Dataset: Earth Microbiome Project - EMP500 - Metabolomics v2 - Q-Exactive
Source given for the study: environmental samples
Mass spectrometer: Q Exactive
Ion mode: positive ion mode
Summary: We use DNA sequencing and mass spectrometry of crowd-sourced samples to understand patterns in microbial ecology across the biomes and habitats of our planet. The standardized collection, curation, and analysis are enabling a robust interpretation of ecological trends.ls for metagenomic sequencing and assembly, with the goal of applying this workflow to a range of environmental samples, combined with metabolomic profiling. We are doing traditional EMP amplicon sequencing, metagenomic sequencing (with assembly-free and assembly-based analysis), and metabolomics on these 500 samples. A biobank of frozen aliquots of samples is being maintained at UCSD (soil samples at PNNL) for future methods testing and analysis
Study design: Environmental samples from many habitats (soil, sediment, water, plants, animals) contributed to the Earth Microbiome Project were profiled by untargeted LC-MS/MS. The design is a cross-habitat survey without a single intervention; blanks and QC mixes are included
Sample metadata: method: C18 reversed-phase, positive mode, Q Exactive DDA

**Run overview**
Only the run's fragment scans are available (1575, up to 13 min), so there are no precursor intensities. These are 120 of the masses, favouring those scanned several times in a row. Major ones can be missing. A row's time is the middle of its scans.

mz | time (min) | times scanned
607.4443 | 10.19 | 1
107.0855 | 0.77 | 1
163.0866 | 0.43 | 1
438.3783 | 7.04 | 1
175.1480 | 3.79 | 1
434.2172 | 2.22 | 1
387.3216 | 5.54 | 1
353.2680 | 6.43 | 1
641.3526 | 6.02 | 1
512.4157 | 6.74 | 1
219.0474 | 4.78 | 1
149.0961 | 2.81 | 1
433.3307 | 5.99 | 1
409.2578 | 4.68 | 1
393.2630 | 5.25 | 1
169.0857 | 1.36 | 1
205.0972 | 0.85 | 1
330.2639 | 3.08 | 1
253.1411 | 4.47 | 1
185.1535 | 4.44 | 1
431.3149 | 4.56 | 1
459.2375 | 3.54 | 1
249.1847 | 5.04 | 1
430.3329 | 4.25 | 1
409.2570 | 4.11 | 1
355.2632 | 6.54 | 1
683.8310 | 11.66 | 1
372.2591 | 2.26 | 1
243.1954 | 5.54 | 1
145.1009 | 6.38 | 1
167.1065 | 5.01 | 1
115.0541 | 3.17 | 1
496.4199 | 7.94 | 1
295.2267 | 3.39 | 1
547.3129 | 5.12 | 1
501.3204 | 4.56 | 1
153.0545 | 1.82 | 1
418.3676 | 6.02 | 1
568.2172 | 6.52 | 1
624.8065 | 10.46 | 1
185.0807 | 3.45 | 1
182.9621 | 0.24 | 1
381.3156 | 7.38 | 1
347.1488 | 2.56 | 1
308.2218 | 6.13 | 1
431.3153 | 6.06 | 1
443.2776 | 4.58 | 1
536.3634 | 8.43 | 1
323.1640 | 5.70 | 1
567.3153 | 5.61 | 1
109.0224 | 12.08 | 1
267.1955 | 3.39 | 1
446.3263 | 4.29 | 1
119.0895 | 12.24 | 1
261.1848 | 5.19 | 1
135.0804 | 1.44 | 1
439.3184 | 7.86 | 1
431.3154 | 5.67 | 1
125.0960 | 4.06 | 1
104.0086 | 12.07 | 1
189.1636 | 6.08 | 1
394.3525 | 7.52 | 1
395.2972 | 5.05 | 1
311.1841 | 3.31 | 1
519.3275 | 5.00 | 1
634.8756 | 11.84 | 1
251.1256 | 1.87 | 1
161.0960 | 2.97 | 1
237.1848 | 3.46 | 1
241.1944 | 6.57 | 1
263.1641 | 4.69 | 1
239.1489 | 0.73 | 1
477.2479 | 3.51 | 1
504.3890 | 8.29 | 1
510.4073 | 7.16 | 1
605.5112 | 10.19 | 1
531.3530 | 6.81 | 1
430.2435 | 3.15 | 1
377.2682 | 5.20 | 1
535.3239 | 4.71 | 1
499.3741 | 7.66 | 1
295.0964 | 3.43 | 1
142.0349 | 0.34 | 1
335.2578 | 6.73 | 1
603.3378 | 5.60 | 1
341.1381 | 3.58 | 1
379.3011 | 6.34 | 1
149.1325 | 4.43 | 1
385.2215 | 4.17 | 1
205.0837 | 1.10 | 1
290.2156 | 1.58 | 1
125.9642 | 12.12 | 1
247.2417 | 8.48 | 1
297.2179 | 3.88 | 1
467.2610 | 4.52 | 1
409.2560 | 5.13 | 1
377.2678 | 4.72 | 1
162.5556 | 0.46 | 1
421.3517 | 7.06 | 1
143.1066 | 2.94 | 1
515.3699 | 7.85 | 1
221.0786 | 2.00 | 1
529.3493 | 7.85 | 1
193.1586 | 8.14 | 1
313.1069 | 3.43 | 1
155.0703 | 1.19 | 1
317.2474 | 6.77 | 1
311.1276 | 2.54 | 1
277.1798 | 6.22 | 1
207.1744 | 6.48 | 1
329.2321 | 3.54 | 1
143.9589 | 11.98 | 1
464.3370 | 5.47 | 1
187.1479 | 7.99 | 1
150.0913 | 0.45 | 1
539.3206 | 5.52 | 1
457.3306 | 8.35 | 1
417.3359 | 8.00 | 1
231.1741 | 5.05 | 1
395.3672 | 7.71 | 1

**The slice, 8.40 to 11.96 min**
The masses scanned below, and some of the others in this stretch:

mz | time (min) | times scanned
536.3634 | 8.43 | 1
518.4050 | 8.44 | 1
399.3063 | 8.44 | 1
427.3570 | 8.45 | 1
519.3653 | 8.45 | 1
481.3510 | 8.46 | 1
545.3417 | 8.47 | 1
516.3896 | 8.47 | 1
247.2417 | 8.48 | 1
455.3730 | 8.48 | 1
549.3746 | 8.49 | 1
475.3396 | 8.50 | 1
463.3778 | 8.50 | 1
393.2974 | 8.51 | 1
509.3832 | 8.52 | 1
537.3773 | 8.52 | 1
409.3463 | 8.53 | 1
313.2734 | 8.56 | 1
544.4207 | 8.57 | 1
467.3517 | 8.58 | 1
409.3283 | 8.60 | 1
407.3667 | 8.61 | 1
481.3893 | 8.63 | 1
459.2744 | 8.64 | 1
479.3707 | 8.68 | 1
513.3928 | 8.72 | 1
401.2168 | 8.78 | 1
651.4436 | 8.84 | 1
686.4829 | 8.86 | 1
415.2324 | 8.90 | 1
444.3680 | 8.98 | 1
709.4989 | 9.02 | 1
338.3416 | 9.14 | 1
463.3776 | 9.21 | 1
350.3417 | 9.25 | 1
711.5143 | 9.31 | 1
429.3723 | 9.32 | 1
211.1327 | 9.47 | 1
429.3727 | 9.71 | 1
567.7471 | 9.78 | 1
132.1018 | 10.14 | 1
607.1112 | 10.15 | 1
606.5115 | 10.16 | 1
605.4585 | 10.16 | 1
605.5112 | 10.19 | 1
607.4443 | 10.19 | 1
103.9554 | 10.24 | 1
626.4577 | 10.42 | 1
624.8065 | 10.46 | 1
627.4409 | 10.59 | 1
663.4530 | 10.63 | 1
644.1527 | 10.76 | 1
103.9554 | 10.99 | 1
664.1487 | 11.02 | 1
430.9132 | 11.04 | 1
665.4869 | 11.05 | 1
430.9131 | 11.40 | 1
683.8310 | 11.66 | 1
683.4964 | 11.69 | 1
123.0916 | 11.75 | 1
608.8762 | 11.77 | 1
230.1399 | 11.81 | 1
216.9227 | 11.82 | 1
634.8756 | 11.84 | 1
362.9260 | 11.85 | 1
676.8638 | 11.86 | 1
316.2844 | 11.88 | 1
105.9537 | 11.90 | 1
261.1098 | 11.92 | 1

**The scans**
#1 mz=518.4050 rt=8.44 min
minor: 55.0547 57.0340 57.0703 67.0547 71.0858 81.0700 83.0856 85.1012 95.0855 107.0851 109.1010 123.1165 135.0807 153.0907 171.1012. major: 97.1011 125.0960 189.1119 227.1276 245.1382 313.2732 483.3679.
Tentative composition C28H56NO7+.
Assigned peaks: 483.3679: C28H51O6+ loss of H2O + NH3; 313.2732: C19H37O3+; 245.1382: C12H21O5+; 227.1276: C12H19O4+; 189.1119: C9H17O4+; 171.1012: C9H15O3+; 153.0907: C9H13O2+; 135.0807: C9H11O+; 125.0960: C8H13O+; 123.1165: C9H15+; 109.1010: C8H13+; 107.0851: C8H11+; 97.1011: C7H13+; 95.0855: C7H11+; 85.1012: C6H13+; 83.0856: C6H11+; 81.0700: C6H9+; 71.0858: C5H11+; 67.0547: C5H7+; 57.0703: C4H9+; 57.0340: C3H5O+; 55.0547: C4H7+

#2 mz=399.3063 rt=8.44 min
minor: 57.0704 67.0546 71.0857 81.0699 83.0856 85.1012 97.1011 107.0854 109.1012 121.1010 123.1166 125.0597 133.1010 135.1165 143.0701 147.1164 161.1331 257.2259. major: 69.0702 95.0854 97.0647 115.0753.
Small ions: 147.1164 C11H15+, 143.0701 C7H11O3+, 135.1165 C10H15+, 125.0597 C7H9O2+, 123.1166 C9H15+, 115.0753 C6H11O2+, 109.1012 C8H13+, 107.0854 C8H11+, 97.1011 C7H13+, 97.0647 C6H9O+, 95.0854 C7H11+, 85.1012 C6H13+, 83.0856 C6H11+, 81.0699 C6H9+, 71.0857 C5H11+, 69.0702 C5H9+, 67.0546 C5H7+. No confident formula. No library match.

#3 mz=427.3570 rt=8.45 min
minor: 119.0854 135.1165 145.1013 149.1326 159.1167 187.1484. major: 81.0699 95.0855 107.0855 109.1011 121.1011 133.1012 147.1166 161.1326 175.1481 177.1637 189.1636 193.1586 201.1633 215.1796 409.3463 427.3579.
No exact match. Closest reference: 24-oxocholesterol (LMST01010133), CC(C)C(=O)CCC(C)C1CCC2C3CC=C4CC(O)CCC4(C)C3CCC12C ([M+H-H2O]+ 383.3308), shifted by +44.0262 (+C2H4O). That gives C29H47O2+. Treat the relationship as a lead only.
Assigned peaks: 427.3579: precursor; 409.3463: C29H45O+ loss of H2O; 215.1796: C16H23+; 201.1633: C15H21+; 193.1586: C13H21O+; 189.1636: C14H21+; 187.1484: C14H19+; 177.1637: C13H21+; 175.1481: C13H19+; 161.1326: C12H17+; 159.1167: C12H15+; 149.1326: C11H17+; 147.1166: C11H15+; 135.1165: C10H15+; 119.0854: C9H11+; 109.1011: C8H13+; 107.0855: C8H11+; 95.0855: C7H11+; 81.0699: C6H9+

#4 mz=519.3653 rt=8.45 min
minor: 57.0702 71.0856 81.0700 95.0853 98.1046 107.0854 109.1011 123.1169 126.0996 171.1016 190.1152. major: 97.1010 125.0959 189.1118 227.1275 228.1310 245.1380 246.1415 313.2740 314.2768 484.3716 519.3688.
Small ions: 171.1016 C9H15O3+, 125.0959 C8H13O+, 123.1169 C9H15+, 109.1011 C8H13+, 107.0854 C8H11+, 97.1010 C7H13+, 95.0853 C7H11+, 81.0700 C6H9+, 71.0856 C5H11+, 57.0702 C4H9+. No confident formula. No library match.

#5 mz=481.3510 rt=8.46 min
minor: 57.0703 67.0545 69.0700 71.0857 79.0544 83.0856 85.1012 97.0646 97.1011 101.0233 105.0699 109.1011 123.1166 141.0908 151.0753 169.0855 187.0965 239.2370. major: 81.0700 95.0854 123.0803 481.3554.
Tentative composition C28H49O6+. May be an in-source fragment. Confidence 0.55.
Assigned peaks: 481.3554: precursor; 187.0965: C9H15O4+; 169.0855: C9H13O3+; 151.0753: C9H11O2+; 141.0908: C8H13O2+; 123.0803: C8H11O+; 109.1011: C8H13+; 105.0699: C8H9+; 97.1011: C7H13+; 97.0646: C6H9O+; 95.0854: C7H11+; 85.1012: C6H13+; 83.0856: C6H11+; 81.0700: C6H9+; 79.0544: C6H7+; 71.0857: C5H11+; 69.0700: C5H9+; 67.0545: C5H7+; 57.0703: C4H9+

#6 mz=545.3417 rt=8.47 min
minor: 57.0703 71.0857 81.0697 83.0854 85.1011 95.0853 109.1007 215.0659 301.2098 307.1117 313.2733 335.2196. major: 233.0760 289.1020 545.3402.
Small ions: 95.0853 C7H11+, 85.1011 C6H13+, 81.0697 C6H9+, 71.0857 C5H11+, 57.0703 C4H9+. No confident formula. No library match.

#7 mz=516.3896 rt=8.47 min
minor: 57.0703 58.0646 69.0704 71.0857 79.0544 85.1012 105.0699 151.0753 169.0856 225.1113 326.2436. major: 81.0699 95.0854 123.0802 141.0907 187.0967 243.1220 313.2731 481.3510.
Tentative composition C28H54NO7+.
Assigned peaks: 481.3510: C28H49O6+ loss of H2O + NH3; 313.2731: C19H37O3+; 243.1220: C12H19O5+; 225.1113: C12H17O4+; 187.0967: C9H15O4+; 169.0856: C9H13O3+; 151.0753: C9H11O2+; 141.0907: C8H13O2+; 123.0802: C8H11O+; 105.0699: C8H9+; 95.0854: C7H11+; 85.1012: C6H13+; 81.0699: C6H9+; 79.0544: C6H7+; 71.0857: C5H11+; 69.0704: C5H9+; 57.0703: C4H9+

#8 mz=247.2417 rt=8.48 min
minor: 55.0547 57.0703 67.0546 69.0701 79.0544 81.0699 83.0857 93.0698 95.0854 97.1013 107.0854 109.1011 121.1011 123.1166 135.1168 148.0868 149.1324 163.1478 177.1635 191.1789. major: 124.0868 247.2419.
Ion formula C18H31+; adduct and structure open. Confidence 1.00.
Possible structures (probability): octadeca-7,9,12-trien-6-ol, CCCCCC=CCC=CC=CC(O)CCCCC as [M+H-H2O]+: 16%; octadeca-9,12,15-trien-8-ol, CCC=CCC=CCC=CC(O)CCCCCCC as [M+H-H2O]+: 8%; octadeca-3,6,9,12-tetraene, CCC=CCC=CCC=CCC=CCCCCC as [M+H]+: 6%; other: 70%
Assigned peaks: 247.2419: precursor; 191.1789: C14H23+ loss of C4H8; 177.1635: C13H21+ loss of C5H10; 163.1478: C12H19+ loss of C6H12; 149.1324: C11H17+ loss of C7H14; 135.1168: C10H15+; 123.1166: C9H15+; 109.1011: C8H13+; 107.0854: C8H11+; 97.1013: C7H13+; 95.0854: C7H11+; 93.0698: C7H9+; 83.0857: C6H11+; 81.0699: C6H9+; 79.0544: C6H7+; 67.0546: C5H7+

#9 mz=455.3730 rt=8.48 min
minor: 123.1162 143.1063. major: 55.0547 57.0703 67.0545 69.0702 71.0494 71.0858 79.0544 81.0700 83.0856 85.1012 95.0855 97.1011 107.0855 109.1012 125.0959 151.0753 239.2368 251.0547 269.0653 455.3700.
Formula candidates: C27H51O5+, score 0.89. If right, neutral C27H50O5, [M+H]+. Assuming C27H51O5+: fragments: 239.2368 C16H31O+, 151.0753 C9H11O2+, 143.1063 C8H15O2+, 125.0959 C8H13O+, 123.1162 C9H15+, 109.1012 C8H13+, 107.0855 C8H11+, 97.1011 C7H13+, 95.0855 C7H11+, 85.1012 C6H13+, 83.0856 C6H11+, 81.0700 C6H9+, 79.0544 C6H7+, 71.0858 C5H11+, 71.0494 C4H7O+, 69.0702 C5H9+, 67.0545 C5H7+, 57.0703 C4H9+, 55.0547 C4H7+. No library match.

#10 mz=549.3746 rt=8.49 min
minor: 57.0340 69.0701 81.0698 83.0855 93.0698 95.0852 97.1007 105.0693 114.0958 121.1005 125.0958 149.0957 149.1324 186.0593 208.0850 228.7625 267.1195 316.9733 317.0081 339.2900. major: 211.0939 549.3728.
Tentative composition C30H54NaO7+.
Assigned peaks: 549.3728: precursor; 339.2900: C21H39O3+; 267.1195: C12H20NaO5+; 211.0939: C9H16NaO4+; 149.1324: C11H17+; 149.0957: C10H13O+; 125.0958: C8H13O+; 105.0693: C8H9+; 97.1007: C7H13+; 95.0852: C7H11+; 93.0698: C7H9+; 83.0855: C6H11+; 81.0698: C6H9+; 69.0701: C5H9+

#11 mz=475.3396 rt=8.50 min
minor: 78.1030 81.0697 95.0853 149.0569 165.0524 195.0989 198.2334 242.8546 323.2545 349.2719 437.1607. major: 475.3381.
Small ions: 95.0853 C7H11+, 81.0697 C6H9+. Formula candidates: C27H48NaO5+, score 0.17. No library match.

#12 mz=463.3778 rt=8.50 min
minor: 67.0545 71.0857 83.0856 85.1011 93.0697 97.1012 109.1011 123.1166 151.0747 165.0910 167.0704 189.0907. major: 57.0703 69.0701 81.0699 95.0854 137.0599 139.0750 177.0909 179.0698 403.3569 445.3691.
C29H51O4+; most likely C29H50O4 as [M+H]+. No structure assigned. Confidence 0.86.
Possible structures for C29H50O4 [M+H]+ (probability): CC1=C(C)C(=O)C2(CCC(C)(O)CCCC(C)CCCC(C)CCCC(C)C)OC2(C)C1=O: 12%; Alpha-Tocospiro A, CC(=O)C1(O)C(C)=C(C)C(=O)C12CCC(C)(CCCC(C)CCCC(C)CCCC(C)C)O2: 8%; CC1=C(CCC(C)(O)CCCC(C)CCCC(C)CCCC(C)C)C(=O)C2(C)OC2(C)C1=O: 8%; CC(=O)C12OC(C)(CCCC(C)CCCC(C)CCCC(C)C)CCC1(O)C(=O)C(C)=C2C: 6%; CC1=C(C)C(=O)C2(CCC(C)(CCCC(C)CCCC(C)CCCC(C)C)O2)C(C)(O)C1=O: 4%; other: 62%
Assigned peaks: 403.3569: C27H47O2+ loss of C2H4O2; 189.0907: C12H13O2+; 179.0698: C10H11O3+; 177.0909: C11H13O2+; 167.0704: C9H11O3+; 165.0910: C10H13O2+; 151.0747: C9H11O2+; 139.0750: C8H11O2+; 137.0599: C8H9O2+; 123.1166: C9H15+; 109.1011: C8H13+; 97.1012: C7H13+; 95.0854: C7H11+; 93.0697: C7H9+; 85.1011: C6H13+; 83.0856: C6H11+; 81.0699: C6H9+; 71.0857: C5H11+; 69.0701: C5H9+; 67.0545: C5H7+; 57.0703: C4H9+

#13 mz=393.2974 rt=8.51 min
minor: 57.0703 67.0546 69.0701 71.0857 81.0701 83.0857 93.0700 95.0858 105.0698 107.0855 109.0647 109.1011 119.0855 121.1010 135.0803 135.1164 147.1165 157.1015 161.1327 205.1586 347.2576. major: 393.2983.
Tentative composition C24H41O4+. Confidence 0.72.
Assigned peaks: 393.2983: precursor; 347.2576: C22H35O3+ loss of C2H6O; 205.1586: C14H21O+; 161.1327: C12H17+; 157.1015: C12H13+; 147.1165: C11H15+; 135.1164: C10H15+; 135.0803: C9H11O+; 119.0855: C9H11+; 109.1011: C8H13+; 109.0647: C7H9O+; 107.0855: C8H11+; 105.0698: C8H9+; 95.0858: C7H11+; 93.0700: C7H9+; 83.0857: C6H11+; 81.0701: C6H9+; 71.0857: C5H11+; 69.0701: C5H9+; 67.0546: C5H7+; 57.0703: C4H9+

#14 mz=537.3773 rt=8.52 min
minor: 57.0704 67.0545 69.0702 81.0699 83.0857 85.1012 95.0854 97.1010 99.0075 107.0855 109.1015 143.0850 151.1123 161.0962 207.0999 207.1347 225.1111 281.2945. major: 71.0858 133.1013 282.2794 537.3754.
Small ions: 143.0850 C11H11+, 109.1015 C8H13+, 107.0855 C8H11+, 99.0075 C4H3O3+, 97.1010 C7H13+, 95.0854 C7H11+, 85.1012 C6H13+, 83.0857 C6H11+, 81.0699 C6H9+, 71.0858 C5H11+, 69.0702 C5H9+, 67.0545 C5H7+. No confident formula. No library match.

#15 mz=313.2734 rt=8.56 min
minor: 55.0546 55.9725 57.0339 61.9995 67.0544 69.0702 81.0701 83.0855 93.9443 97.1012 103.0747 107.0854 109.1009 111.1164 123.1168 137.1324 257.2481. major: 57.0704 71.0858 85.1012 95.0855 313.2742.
Probably MG 16:0, C19H38O4, as [M+H-H2O]+. Confidence 0.84.
Assigned peaks: 313.2742: precursor; 257.2481: C16H33O2+ loss of C3H4O; 137.1324: C10H17+; 123.1168: C9H15+; 111.1164: C8H15+; 109.1009: C8H13+; 107.0854: C8H11+; 103.0747: C5H11O2+; 97.1012: C7H13+; 95.0855: C7H11+; 85.1012: C6H13+; 83.0855: C6H11+; 81.0701: C6H9+; 71.0858: C5H11+; 69.0702: C5H9+; 67.0544: C5H7+; 57.0704: C4H9+; 57.0339: C3H5O+; 55.0546: C4H7+

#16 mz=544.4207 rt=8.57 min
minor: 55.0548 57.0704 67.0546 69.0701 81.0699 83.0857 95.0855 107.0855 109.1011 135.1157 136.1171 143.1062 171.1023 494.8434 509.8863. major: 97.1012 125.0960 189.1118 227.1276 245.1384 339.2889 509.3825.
Tentative composition C30H58NO7+.
Assigned peaks: 509.3825: C30H53O6+ loss of H2O + NH3; 339.2889: C21H39O3+; 245.1384: C12H21O5+; 227.1276: C12H19O4+; 189.1118: C9H17O4+; 171.1023: C9H15O3+; 143.1062: C8H15O2+; 135.1157: C10H15+; 125.0960: C8H13O+; 109.1011: C8H13+; 107.0855: C8H11+; 97.1012: C7H13+; 95.0855: C7H11+; 83.0857: C6H11+; 81.0699: C6H9+; 69.0701: C5H9+; 67.0546: C5H7+; 57.0704: C4H9+; 55.0548: C4H7+

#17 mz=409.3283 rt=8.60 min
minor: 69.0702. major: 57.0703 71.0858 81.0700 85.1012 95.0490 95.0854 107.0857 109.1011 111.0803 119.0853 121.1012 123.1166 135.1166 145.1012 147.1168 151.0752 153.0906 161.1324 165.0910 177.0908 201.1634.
Small ions: 165.0910 C10H13O2+, 161.1324 C12H17+, 151.0752 C9H11O2+, 147.1168 C11H15+, 135.1166 C10H15+, 123.1166 C9H15+, 119.0853 C9H11+, 111.0803 C7H11O+, 109.1011 C8H13+, 107.0857 C8H11+, 95.0854 C7H11+, 95.0490 C6H7O+, 85.1012 C6H13+, 81.0700 C6H9+, 71.0858 C5H11+, 69.0702 C5H9+. No confident formula. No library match.

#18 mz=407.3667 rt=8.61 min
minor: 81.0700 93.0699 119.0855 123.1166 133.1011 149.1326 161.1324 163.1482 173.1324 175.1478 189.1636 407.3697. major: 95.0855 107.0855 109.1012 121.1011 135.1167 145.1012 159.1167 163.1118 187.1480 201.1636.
Tentative composition C30H47+. Confidence 0.56.
Possible structures for C30H46 [M+H]+ (probability): C=C1C(=CC=C2CCCC3(C)C2CCC3C(C)C=CC(C)C2CC2)CC(C)CC1C: 9%; C=C1CCC(C(=C)C)CC1=CC=C1CCCC2(C)C(CC=CC(C)C(C)C)CCC12: 4%; other: 87%
Assigned peaks: 407.3697: precursor; 201.1636: C15H21+; 189.1636: C14H21+; 187.1480: C14H19+; 175.1478: C13H19+; 173.1324: C13H17+; 163.1482: C12H19+; 161.1324: C12H17+; 159.1167: C12H15+; 149.1326: C11H17+; 135.1167: C10H15+; 123.1166: C9H15+; 119.0855: C9H11+; 109.1012: C8H13+; 107.0855: C8H11+; 95.0855: C7H11+; 93.0699: C7H9+; 81.0700: C6H9+

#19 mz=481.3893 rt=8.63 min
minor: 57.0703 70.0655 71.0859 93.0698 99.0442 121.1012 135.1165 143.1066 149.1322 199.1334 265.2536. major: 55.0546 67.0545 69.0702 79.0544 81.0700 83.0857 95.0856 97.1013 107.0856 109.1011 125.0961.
Small ions: 149.1322 C11H17+, 143.1066 C8H15O2+, 135.1165 C10H15+, 125.0961 C8H13O+, 109.1011 C8H13+, 107.0856 C8H11+, 99.0442 C5H7O2+, 97.1013 C7H13+, 95.0856 C7H11+, 93.0698 C7H9+, 83.0857 C6H11+, 81.0700 C6H9+, 79.0544 C6H7+, 71.0859 C5H11+, 70.0655 C4H8N+, 69.0702 C5H9+, 67.0545 C5H7+, 55.0546 C4H7+. Often a marker: 70.0655 (proline immonium); isomers are possible. No confident formula. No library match.

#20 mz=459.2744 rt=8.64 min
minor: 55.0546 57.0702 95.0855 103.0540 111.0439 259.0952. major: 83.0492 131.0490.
Tentative composition C27H39O6+. Confidence 0.70.
Assigned peaks: 131.0490: C9H7O+; 111.0439: C6H7O2+; 103.0540: C8H7+; 95.0855: C7H11+; 83.0492: C5H7O+; 57.0702: C4H9+

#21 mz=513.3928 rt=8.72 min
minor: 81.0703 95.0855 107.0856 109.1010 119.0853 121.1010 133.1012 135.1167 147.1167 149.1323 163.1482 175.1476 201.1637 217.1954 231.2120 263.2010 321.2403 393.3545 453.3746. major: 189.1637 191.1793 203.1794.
Ion formula C33H53O4+; adduct and structure open. Confidence 1.00. Class: Prenol lipids.
Assigned peaks: 263.2010: C17H27O2+; 217.1954: C16H25+; 203.1794: C15H23+; 201.1637: C15H21+; 191.1793: C14H23+; 189.1637: C14H21+; 175.1476: C13H19+; 163.1482: C12H19+; 149.1323: C11H17+; 147.1167: C11H15+; 135.1167: C10H15+; 119.0853: C9H11+; 109.1010: C8H13+; 107.0856: C8H11+; 95.0855: C7H11+; 81.0703: C6H9+

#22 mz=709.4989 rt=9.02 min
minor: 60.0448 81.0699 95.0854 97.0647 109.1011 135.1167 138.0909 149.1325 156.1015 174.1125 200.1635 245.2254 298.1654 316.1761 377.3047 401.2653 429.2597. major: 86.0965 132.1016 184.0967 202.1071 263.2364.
Small ions: 174.1125 C8H16NO3+, 156.1015 C8H14NO2+, 149.1325 C11H17+, 138.0909 C8H12NO+, 135.1167 C10H15+, 132.1016 C6H14NO2+, 109.1011 C8H13+, 97.0647 C6H9O+, 95.0854 C7H11+, 86.0965 C5H12N+, 81.0699 C6H9+, 60.0448 C2H6NO+. Often a marker: 86.0965 (leucine or isoleucine immonium); isomers are possible. Formula candidates: C39H69N2O9+, score 0.46. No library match.

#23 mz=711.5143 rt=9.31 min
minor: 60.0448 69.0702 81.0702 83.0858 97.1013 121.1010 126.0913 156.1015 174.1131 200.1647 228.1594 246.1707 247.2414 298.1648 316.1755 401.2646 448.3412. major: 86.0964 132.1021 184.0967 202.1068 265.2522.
Formula candidates: C39H71N2O9+, score 0.58. Assuming C39H71N2O9+: peaks explained: 448.3412 C27H46NO4+, 401.2646 C20H37N2O6+, 316.1755 C15H26NO6+, 298.1648 C15H24NO5+, 265.2522 C18H33O+, 247.2414 C18H31+, 246.1707 C12H24NO4+, 228.1594 C12H22NO3+, 202.1068 C9H16NO4+, 200.1647 C11H22NO2+, 184.0967 C9H14NO3+, 174.1131 C8H16NO3+, 156.1015 C8H14NO2+, 132.1021 C6H14NO2+, 126.0913 C7H12NO+, 97.1013 C7H13+, 86.0964 C5H12N+, 83.0858 C6H11+, 81.0702 C6H9+, 69.0702 C5H9+, 60.0448 C2H6NO+. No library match.

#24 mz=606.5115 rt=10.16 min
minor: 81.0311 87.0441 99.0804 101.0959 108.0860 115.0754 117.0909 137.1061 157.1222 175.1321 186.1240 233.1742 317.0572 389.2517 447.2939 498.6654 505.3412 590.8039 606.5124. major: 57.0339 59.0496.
Small ions: 157.1222 C9H17O2+, 117.0909 C6H13O2+, 115.0754 C6H11O2+, 101.0959 C6H13O+, 99.0804 C6H11O+, 87.0441 C4H7O2+, 59.0496 C3H7O+, 57.0339 C3H5O+. No confident formula. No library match.

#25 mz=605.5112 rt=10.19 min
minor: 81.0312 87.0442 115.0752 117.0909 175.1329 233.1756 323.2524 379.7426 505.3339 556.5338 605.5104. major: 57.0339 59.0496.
Small ions: 117.0909 C6H13O2+, 115.0752 C6H11O2+, 87.0442 C4H7O2+, 59.0496 C3H7O+, 57.0339 C3H5O+. Formula candidates: C36H70NaO5+, score 0.30. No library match.

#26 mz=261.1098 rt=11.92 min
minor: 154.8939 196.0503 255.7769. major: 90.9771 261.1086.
Tentative composition C13H18NaO4+.

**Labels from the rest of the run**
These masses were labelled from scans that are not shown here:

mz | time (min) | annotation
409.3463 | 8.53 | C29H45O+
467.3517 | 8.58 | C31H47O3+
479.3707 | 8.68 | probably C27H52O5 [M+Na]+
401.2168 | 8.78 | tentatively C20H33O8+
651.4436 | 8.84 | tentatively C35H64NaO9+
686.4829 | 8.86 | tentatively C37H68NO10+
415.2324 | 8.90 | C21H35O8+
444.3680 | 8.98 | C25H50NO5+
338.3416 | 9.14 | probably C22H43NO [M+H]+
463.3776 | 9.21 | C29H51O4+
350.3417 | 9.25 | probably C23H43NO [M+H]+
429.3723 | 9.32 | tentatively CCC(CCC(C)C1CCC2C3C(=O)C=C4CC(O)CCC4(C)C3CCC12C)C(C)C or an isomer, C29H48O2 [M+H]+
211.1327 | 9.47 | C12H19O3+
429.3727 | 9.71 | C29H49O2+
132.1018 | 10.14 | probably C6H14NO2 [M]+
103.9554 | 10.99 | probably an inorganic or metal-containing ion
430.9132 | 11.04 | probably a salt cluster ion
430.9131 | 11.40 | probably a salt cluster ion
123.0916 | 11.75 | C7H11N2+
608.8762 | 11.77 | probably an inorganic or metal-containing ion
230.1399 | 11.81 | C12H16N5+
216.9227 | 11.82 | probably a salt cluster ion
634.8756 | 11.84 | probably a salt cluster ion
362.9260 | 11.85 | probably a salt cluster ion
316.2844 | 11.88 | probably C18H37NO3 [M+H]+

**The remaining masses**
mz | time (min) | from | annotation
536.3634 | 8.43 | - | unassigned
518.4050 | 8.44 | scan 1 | tentatively C28H56NO7+
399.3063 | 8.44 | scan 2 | unassigned
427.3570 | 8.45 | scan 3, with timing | probably [M+H-2H2O]+ of the molecule that gives 463.3778 (C29H50O4)
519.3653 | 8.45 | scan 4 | unassigned
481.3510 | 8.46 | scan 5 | tentatively C28H49O6+
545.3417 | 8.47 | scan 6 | unassigned
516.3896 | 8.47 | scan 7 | tentatively C28H54NO7+
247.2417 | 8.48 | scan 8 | C18H31+
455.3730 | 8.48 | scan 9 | unassigned
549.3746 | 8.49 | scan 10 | tentatively C30H54NaO7+
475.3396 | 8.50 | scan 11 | unassigned
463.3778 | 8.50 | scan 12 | probably C29H50O4 [M+H]+
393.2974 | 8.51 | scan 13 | tentatively C24H41O4+
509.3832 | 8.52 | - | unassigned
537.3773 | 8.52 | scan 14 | unassigned
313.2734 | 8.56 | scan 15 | likely MG 16:0, C19H38O4 [M+H-H2O]+
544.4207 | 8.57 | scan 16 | tentatively C30H58NO7+
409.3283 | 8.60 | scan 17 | unassigned
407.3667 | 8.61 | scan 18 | tentatively C30H47+
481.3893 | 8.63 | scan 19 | unassigned
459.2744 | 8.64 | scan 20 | tentatively C27H39O6+
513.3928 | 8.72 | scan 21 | C33H53O4+
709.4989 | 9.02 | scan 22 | unassigned
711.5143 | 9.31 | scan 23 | unassigned
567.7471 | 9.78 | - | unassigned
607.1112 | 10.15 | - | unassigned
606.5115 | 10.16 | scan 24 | unassigned
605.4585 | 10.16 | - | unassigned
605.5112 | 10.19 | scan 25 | unassigned
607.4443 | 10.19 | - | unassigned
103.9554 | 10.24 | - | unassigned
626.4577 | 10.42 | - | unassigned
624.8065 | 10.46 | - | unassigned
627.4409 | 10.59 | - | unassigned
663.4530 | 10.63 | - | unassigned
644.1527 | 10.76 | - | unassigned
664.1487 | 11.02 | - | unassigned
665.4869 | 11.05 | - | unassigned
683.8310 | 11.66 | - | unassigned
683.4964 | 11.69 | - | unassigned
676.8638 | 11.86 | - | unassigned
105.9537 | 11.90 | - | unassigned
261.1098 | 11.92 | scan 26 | tentatively C13H18NaO4+

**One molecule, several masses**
- At 8.50 min, 2 masses probably come from one molecule, C29H50O4: 463.3778 [M+H]+ and 427.3570 [M+H-2H2O]+.